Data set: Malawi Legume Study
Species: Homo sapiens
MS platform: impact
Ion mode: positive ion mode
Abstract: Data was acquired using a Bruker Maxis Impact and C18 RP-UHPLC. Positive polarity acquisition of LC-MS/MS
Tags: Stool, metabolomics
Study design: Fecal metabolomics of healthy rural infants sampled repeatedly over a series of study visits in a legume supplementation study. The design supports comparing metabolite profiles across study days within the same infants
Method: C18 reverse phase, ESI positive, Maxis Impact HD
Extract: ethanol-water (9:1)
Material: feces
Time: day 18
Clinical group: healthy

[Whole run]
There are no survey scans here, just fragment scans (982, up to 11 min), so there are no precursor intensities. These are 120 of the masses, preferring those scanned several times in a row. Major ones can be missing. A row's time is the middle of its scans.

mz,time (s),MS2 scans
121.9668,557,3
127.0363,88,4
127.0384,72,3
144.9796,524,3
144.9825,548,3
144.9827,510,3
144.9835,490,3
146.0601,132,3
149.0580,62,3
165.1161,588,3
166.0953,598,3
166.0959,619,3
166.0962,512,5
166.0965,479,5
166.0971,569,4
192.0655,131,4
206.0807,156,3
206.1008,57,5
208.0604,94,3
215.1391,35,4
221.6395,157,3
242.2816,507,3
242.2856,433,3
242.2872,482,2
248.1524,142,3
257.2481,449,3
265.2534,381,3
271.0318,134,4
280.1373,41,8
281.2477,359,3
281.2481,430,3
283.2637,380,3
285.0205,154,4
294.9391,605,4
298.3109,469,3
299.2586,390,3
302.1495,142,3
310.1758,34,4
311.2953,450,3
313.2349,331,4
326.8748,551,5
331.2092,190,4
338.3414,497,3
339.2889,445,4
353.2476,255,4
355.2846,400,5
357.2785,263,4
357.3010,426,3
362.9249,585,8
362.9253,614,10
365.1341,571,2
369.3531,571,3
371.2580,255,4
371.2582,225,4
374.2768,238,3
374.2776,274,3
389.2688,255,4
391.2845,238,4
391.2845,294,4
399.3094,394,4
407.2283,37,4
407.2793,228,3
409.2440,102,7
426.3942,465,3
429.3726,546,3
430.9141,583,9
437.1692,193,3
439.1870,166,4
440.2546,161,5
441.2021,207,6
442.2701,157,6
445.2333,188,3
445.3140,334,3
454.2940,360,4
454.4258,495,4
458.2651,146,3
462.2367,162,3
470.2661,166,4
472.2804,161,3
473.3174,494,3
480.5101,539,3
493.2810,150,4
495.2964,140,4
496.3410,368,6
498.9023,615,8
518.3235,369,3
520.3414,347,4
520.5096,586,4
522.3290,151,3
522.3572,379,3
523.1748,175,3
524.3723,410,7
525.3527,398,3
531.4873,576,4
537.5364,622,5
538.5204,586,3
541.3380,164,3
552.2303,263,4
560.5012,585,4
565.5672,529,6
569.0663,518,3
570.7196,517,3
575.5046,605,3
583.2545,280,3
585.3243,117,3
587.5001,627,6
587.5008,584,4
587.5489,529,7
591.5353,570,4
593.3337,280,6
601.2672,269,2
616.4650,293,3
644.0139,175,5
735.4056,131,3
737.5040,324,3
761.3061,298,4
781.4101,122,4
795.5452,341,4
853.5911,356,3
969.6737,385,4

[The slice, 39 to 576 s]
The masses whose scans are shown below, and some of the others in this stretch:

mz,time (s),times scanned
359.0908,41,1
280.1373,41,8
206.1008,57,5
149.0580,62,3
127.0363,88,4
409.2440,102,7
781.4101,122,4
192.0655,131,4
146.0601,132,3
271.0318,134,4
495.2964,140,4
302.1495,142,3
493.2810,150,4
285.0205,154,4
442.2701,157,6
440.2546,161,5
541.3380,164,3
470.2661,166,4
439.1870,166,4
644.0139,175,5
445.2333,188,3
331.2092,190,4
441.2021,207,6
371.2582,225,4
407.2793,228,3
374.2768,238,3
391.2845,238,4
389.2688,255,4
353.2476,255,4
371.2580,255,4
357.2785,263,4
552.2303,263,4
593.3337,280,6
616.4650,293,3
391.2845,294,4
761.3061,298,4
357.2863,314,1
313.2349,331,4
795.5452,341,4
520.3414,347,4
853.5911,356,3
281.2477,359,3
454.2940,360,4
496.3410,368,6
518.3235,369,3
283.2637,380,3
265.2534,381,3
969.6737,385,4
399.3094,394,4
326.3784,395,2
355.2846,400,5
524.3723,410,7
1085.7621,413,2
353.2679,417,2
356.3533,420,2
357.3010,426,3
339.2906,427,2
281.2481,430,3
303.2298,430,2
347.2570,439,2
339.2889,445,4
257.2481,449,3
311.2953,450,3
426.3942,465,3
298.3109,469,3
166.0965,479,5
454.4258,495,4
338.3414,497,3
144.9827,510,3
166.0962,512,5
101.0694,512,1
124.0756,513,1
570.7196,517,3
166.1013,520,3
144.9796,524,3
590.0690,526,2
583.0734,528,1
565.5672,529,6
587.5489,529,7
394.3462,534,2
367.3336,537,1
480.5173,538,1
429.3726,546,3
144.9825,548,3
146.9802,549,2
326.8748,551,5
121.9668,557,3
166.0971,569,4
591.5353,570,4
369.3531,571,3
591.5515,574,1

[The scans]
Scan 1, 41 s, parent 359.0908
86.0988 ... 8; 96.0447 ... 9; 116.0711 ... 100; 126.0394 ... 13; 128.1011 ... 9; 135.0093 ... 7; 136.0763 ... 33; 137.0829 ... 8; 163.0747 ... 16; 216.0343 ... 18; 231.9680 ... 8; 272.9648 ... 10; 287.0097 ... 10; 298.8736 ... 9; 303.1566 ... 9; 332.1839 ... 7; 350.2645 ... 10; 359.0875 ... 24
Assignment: C14H19N2O7S+; most likely C14H18N2O7S as [M+H]+. No structure assigned. (p = 0.79). Likely class: Carboxylic acids and derivatives.
Possible structures for C14H18N2O7S [M+H]+ (probability):
- NC(Cc1ccc(OS(=O)(=O)O)cc1)C(=O)N1CCCC1C(=O)O (in silico), p=20%
- none of these, p=80%
Fragment ions:
- m/z 96.0447 C5H6NO+
- m/z 116.0711 C5H10NO2+
- m/z 126.0394 C2H8NO5+
- m/z 136.0763 C8H10NO+
- m/z 163.0747 C10H11O2+
- m/z 216.0343 C8H10NO4S+
- m/z 359.0875 C14H19N2O7S+ precursor

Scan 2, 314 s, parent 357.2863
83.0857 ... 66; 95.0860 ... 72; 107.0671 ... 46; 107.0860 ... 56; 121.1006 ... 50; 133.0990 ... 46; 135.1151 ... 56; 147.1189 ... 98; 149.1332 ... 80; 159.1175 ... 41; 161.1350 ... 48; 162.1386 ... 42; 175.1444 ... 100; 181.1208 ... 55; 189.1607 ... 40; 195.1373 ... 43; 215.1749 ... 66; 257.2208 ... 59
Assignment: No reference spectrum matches. No formula scored well. Small ions: 149.1332 C11H17+, 107.0860 C8H11+, 95.0860 C7H11+, 83.0857 C6H11+.

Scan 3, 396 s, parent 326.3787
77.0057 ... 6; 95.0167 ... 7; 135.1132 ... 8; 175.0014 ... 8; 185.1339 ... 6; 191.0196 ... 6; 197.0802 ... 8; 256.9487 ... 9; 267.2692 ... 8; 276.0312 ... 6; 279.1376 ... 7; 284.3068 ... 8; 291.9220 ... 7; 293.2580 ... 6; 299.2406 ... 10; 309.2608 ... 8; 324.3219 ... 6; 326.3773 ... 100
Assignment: Tentative composition C22H48N+.

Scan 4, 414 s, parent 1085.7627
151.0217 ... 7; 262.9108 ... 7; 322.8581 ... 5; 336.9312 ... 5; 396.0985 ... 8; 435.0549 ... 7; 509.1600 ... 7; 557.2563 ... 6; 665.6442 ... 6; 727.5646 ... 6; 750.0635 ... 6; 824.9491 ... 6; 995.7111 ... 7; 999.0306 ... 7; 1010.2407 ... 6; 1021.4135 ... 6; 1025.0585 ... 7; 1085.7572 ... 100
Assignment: Tentative composition C54H110NaO19+. Another ion of the same compound would help confirm this.

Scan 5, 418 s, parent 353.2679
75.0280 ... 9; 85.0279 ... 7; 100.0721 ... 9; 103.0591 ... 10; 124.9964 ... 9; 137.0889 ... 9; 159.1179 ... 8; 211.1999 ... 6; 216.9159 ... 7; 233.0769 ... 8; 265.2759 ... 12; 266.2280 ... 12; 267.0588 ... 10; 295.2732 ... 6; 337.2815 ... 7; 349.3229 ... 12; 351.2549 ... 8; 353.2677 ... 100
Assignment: Tentative composition C21H37O4+. A better scan would help confirm this.

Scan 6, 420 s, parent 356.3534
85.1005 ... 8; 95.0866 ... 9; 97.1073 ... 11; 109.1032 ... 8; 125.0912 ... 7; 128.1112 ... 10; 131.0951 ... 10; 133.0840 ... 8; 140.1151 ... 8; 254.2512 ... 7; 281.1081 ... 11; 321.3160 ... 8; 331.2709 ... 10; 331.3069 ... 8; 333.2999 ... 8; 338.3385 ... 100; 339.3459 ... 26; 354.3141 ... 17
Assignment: The ion is C22H46NO2+.

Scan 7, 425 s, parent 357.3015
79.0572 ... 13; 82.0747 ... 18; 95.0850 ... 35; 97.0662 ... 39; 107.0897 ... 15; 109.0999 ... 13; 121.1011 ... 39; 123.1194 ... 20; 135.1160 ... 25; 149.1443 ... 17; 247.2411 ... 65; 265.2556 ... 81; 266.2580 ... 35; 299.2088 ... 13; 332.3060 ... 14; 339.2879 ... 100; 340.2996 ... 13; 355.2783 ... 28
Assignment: The ion is C21H41O4+.

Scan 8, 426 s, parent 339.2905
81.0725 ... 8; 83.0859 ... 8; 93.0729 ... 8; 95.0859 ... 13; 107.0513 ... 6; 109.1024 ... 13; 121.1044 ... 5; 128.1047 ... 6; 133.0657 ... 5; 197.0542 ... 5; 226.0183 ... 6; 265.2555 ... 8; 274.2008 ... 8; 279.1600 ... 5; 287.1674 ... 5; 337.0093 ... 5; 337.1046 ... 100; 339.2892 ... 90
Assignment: The ion is C21H39O3+. A better scan would help confirm this.

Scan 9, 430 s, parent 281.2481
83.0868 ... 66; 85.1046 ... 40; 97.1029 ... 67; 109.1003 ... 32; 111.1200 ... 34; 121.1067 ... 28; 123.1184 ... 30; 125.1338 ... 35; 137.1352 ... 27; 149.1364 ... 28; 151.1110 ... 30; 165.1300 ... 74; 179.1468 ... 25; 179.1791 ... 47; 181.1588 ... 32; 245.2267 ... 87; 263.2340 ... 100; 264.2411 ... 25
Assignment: The ion is C18H33O2+. A better scan would help confirm this.

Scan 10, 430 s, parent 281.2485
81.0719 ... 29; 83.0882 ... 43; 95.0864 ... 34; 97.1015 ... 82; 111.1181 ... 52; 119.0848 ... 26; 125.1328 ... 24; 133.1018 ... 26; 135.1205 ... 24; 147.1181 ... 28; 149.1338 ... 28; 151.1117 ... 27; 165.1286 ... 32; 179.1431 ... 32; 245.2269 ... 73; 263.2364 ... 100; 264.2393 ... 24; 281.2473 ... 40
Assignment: C18H33O2+; most likely C18H32O2 as [M+H]+. No structure assigned. (p = 0.83). Likely class: Fatty Acyls.
Fragment ions:
- m/z 95.0864 C7H11+
- m/z 97.1015 C7H13+
- m/z 111.1181 C8H15+
- m/z 119.0848 C9H11+
- m/z 125.1328 C9H17+
- m/z 133.1018 C10H13+
- m/z 147.1181 C11H15+
- m/z 149.1338 C11H17+
- m/z 151.1117 C10H15O+
- m/z 165.1286 C11H17O+
- m/z 179.1431 C12H19O+
- m/z 245.2269 C18H29+
- m/z 263.2364 C18H31O+
- m/z 281.2473 C18H33O2+ precursor

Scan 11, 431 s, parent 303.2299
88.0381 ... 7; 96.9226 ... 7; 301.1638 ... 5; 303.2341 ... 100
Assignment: Appears at about the same time as scan 10, and together they fit one molecule, C18H32O2, as [M+H]+ there and [M+Na]+ here. From this scan alone: Tentative composition C20H31O2+. A better scan would help confirm this.

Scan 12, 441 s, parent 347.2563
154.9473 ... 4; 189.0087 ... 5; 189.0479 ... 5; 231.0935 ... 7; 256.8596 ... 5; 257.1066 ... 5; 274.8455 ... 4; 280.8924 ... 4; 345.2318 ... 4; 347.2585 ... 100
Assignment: Tentative composition C22H35O3+. A better scan would help confirm this.

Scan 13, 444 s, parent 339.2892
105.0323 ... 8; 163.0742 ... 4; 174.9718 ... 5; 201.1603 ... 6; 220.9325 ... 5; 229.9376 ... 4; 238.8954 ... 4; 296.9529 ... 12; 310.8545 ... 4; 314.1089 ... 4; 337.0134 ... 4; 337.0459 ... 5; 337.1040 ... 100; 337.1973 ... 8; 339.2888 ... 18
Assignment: Tentative composition C21H39O3+. A better scan would help confirm this. Some main peaks are unassigned, so the spectrum may be mixed.

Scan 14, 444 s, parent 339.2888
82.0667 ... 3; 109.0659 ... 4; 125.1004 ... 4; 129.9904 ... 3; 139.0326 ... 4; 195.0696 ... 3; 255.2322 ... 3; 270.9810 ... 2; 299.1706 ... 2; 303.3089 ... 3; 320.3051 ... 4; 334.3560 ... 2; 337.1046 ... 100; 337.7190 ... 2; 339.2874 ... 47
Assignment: Tentative composition C21H39O3+. A better scan would help confirm this.

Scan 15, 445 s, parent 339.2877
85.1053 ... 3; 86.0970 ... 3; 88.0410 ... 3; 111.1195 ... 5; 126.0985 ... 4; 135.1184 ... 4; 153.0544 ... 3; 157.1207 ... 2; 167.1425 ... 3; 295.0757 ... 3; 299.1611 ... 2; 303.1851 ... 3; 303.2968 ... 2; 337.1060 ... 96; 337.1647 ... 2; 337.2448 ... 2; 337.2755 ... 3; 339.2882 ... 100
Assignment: Tentative composition C21H39O3+. A better scan would help confirm this.

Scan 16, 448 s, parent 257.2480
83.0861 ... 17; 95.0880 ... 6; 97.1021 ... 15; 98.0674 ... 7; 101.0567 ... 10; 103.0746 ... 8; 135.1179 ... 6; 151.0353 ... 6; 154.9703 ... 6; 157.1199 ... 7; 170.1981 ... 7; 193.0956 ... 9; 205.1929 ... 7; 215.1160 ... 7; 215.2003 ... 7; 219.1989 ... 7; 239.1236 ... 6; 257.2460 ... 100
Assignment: C16H33O2+; most likely C16H32O2 as [M+H]+. No structure assigned.

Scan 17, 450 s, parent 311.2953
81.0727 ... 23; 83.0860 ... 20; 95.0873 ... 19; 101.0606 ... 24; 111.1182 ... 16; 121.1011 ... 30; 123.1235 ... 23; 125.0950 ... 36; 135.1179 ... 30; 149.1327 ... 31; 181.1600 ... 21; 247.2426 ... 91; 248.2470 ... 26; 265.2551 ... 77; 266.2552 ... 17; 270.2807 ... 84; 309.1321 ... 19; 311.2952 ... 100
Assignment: C20H39O2+; most likely C20H38O2 as [M+H]+. No structure assigned.

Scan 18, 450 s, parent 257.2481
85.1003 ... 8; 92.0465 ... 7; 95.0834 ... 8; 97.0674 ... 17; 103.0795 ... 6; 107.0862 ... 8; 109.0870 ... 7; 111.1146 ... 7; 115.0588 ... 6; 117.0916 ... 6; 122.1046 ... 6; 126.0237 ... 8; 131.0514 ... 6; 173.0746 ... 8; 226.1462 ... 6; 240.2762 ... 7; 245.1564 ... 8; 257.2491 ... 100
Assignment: Tentative composition C16H33O2+.

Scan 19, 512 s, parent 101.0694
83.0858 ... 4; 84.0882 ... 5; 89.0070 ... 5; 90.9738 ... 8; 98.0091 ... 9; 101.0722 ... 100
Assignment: Tentative composition C4H9N2O+.

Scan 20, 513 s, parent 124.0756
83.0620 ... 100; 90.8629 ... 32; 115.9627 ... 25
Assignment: Tentative composition C7H10NO+.

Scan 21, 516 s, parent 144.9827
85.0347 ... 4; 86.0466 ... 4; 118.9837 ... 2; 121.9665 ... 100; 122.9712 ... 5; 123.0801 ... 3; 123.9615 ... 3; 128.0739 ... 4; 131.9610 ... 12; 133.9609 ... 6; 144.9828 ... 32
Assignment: Reads as inorganic or metal-containing ion. (p = 0.80)

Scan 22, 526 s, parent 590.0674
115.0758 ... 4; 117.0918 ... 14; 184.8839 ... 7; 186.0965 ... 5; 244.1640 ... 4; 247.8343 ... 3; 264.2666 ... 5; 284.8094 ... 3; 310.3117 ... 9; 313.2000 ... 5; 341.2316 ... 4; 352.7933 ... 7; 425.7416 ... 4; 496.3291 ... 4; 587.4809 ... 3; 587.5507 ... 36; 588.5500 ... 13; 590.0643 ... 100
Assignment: Reads as inorganic or metal-containing ion. A better scan would help confirm this. (p = 0.78)

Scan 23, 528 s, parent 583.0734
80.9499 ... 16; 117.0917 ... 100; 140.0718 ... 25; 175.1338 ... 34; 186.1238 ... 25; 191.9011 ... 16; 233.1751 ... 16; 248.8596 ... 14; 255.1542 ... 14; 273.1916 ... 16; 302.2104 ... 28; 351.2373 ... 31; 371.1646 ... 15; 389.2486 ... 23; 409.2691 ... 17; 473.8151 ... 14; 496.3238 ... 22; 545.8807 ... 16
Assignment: Reads as inorganic or metal-containing ion. A better scan would help confirm this. (p = 0.75)

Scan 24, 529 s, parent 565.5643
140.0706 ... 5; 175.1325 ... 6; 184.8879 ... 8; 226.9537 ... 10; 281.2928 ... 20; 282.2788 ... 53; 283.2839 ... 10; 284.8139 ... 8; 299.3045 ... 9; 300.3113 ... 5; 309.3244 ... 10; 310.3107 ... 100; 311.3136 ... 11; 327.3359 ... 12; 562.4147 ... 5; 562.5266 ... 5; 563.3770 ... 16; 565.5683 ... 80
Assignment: Tentative composition C36H73N2O2+. A better scan would help confirm this. (p = 0.77).
Possible structures for C36H72N2O2 [M+H]+ (probability):
- N-[2-(hexadecanoylamino)ethyl]octadecanamide, CCCCCCCCCCCCCCCCCC(=O)NCCNC(=O)CCCCCCCCCCCCCCC, p=16%
- N-[4-(hexadecanoylamino)butyl]hexadecanamide, CCCCCCCCCCCCCCCC(=O)NCCCCNC(=O)CCCCCCCCCCCCCCC, p=7%
- none of these, p=77%
Fragment ions:
- m/z 140.0706 C7H10NO2+
- m/z 282.2788 C18H36NO+
- m/z 299.3045 C18H39N2O+
- m/z 309.3244 C20H41N2+
- m/z 310.3107 C20H40NO+
- m/z 327.3359 C20H43N2O+
- m/z 565.5683 C36H73N2O2+ precursor

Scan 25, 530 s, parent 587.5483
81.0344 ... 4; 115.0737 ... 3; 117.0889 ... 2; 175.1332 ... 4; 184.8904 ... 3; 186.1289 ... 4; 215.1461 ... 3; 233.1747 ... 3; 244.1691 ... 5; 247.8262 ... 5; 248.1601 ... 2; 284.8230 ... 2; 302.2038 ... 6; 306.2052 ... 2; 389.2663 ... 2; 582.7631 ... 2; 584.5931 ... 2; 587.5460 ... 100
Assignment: Tentative composition C36H72N2NaO2+. Another ion of the same compound would help confirm this.

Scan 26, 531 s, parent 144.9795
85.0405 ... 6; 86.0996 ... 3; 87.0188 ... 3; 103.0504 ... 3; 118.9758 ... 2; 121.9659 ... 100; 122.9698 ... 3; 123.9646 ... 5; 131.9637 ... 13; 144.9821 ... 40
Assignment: Reads as inorganic or metal-containing ion. (p = 0.80)

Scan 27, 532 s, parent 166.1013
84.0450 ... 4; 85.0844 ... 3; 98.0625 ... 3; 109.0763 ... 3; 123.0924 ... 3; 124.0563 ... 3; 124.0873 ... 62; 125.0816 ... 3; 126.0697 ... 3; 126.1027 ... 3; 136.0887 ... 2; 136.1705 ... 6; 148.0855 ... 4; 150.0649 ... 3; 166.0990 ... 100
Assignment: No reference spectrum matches. No formula scored well.

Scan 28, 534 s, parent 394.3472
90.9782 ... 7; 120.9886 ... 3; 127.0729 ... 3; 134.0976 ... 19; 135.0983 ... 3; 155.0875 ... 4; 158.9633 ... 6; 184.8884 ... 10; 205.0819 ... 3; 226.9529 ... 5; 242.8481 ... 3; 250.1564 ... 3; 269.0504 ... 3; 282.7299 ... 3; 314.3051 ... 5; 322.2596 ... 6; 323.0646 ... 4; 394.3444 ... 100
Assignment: Tentatively DODPA, CC(C)(C)CC(C)(C)c1ccc(Nc2ccc(C(C)(C)CC(C)(C)C)cc2)cc1 or a related isomer (C28H43N, [M+H]+).

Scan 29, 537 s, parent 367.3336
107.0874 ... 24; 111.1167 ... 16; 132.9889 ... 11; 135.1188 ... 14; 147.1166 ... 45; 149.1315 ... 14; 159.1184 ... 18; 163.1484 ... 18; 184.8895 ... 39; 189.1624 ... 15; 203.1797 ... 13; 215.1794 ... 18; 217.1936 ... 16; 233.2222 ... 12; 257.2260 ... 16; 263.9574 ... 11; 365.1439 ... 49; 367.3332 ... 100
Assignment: Tentative composition C27H43+. A better scan would help confirm this.

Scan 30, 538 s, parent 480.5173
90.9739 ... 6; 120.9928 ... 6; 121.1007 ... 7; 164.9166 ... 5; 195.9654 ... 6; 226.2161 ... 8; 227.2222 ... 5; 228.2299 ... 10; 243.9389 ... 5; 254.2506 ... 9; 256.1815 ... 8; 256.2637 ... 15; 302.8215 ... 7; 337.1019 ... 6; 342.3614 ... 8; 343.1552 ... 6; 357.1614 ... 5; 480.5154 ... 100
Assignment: Tentative composition C32H66NO+. A better scan would help confirm this.

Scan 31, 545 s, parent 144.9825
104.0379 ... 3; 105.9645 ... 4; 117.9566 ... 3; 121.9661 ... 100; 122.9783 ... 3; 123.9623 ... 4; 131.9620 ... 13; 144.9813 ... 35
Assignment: Reads as inorganic or metal-containing ion. (p = 0.80)

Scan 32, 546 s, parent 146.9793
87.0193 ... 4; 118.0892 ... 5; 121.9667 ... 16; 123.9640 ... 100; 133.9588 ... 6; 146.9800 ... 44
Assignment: Reads as inorganic or metal-containing ion. (p = 0.80)

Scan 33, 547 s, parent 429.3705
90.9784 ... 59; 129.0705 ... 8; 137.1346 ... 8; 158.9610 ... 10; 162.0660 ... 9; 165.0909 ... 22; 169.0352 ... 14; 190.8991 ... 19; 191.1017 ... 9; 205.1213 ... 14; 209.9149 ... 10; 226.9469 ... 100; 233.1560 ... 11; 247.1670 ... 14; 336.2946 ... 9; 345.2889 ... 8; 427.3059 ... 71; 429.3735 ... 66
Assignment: The ion is C29H49O2+. A better scan would help confirm this. Some main peaks are unassigned, so the spectrum may be mixed.

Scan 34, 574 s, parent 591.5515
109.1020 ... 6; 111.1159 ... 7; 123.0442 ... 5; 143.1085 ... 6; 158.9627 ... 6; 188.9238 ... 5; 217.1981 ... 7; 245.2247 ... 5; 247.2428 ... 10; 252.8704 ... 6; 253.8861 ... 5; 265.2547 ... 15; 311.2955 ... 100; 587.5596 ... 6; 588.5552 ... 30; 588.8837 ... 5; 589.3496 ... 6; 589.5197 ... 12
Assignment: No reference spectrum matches. No formula scored well. Small ions: 111.1159 C8H15+, 109.1020 C8H13+.

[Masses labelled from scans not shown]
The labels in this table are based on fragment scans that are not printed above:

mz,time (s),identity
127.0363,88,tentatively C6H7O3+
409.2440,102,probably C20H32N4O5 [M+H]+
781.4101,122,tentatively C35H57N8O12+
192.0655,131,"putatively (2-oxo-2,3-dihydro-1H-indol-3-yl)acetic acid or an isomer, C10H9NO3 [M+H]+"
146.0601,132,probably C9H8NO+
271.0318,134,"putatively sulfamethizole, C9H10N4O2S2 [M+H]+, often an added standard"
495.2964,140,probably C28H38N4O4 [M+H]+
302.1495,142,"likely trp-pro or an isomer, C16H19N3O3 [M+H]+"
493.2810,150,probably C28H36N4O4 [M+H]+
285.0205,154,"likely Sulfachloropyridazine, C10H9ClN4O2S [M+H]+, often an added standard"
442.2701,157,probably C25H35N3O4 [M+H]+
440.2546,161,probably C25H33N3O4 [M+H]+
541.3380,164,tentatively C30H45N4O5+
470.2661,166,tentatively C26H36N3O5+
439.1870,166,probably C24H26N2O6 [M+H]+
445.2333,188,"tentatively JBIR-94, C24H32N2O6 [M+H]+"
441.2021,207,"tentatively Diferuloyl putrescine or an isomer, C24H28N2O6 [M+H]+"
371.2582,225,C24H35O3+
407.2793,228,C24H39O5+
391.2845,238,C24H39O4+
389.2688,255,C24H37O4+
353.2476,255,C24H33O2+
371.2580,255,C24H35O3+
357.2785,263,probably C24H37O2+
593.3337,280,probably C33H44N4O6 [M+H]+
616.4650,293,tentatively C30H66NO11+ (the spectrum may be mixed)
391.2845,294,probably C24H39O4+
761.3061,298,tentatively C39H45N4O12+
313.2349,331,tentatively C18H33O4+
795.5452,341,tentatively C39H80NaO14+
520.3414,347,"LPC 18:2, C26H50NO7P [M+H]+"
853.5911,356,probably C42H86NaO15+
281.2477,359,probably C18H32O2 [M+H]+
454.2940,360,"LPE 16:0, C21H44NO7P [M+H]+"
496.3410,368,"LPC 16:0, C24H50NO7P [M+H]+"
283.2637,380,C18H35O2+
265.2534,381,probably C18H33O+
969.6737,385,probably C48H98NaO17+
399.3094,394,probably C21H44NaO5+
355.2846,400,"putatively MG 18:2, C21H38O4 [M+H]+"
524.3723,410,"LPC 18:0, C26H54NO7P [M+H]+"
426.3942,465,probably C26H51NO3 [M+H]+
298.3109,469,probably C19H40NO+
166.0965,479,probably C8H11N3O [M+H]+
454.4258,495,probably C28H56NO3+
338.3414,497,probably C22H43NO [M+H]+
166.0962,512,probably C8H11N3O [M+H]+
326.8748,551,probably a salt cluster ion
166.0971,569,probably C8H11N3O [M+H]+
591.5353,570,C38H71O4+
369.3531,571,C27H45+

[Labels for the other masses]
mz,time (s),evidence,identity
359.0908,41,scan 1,probably C14H18N2O7S [M+H]+
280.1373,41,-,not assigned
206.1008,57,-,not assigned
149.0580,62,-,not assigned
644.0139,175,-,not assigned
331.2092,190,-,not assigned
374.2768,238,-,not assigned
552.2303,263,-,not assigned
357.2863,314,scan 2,not assigned
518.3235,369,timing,probably [M+Na]+ of the molecule that gives 496.3410 (LPC 16:0)
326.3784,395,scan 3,tentatively C22H48N+
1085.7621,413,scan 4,tentatively C54H110NaO19+
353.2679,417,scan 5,tentatively C21H37O4+
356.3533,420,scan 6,probably C22H46NO2+
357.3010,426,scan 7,probably C21H41O4+
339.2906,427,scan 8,probably C21H39O3+
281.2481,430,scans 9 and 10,probably C18H32O2 [M+H]+
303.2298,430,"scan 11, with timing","tentatively C20H31O2+, though it may just be [M+Na]+ of the molecule that gives 281.2481 (C18H32O2)"
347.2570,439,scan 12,tentatively C22H35O3+
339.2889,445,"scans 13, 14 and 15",tentatively C21H39O3+ (the spectrum may be mixed)
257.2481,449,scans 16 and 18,probably C16H32O2 [M+H]+
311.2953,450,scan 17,probably C20H38O2 [M+H]+
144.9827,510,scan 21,probably an inorganic or metal-containing ion
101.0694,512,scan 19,tentatively C4H9N2O+
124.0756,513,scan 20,tentatively C7H10NO+
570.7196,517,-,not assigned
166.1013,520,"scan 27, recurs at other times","not assigned (perhaps background, or a peak's tail)"
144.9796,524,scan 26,probably an inorganic or metal-containing ion
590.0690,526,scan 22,probably an inorganic or metal-containing ion
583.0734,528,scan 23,probably an inorganic or metal-containing ion
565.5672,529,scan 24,tentatively C36H73N2O2+
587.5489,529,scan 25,tentatively C36H72N2NaO2+
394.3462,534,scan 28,"tentatively DODPA or an isomer, C28H43N [M+H]+, usually a lab contaminant"
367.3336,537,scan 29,tentatively C27H43+
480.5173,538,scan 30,tentatively C32H66NO+
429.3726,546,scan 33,probably C29H49O2+ (the spectrum may be mixed)
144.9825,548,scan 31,probably an inorganic or metal-containing ion
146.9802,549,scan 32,probably an inorganic or metal-containing ion
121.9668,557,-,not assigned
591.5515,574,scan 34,not assigned

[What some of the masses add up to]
- At 368 s, 2 masses probably come from one molecule, LPC 16:0 (C24H50NO7P): 496.3410 [M+H]+ and 518.3235 [M+Na]+.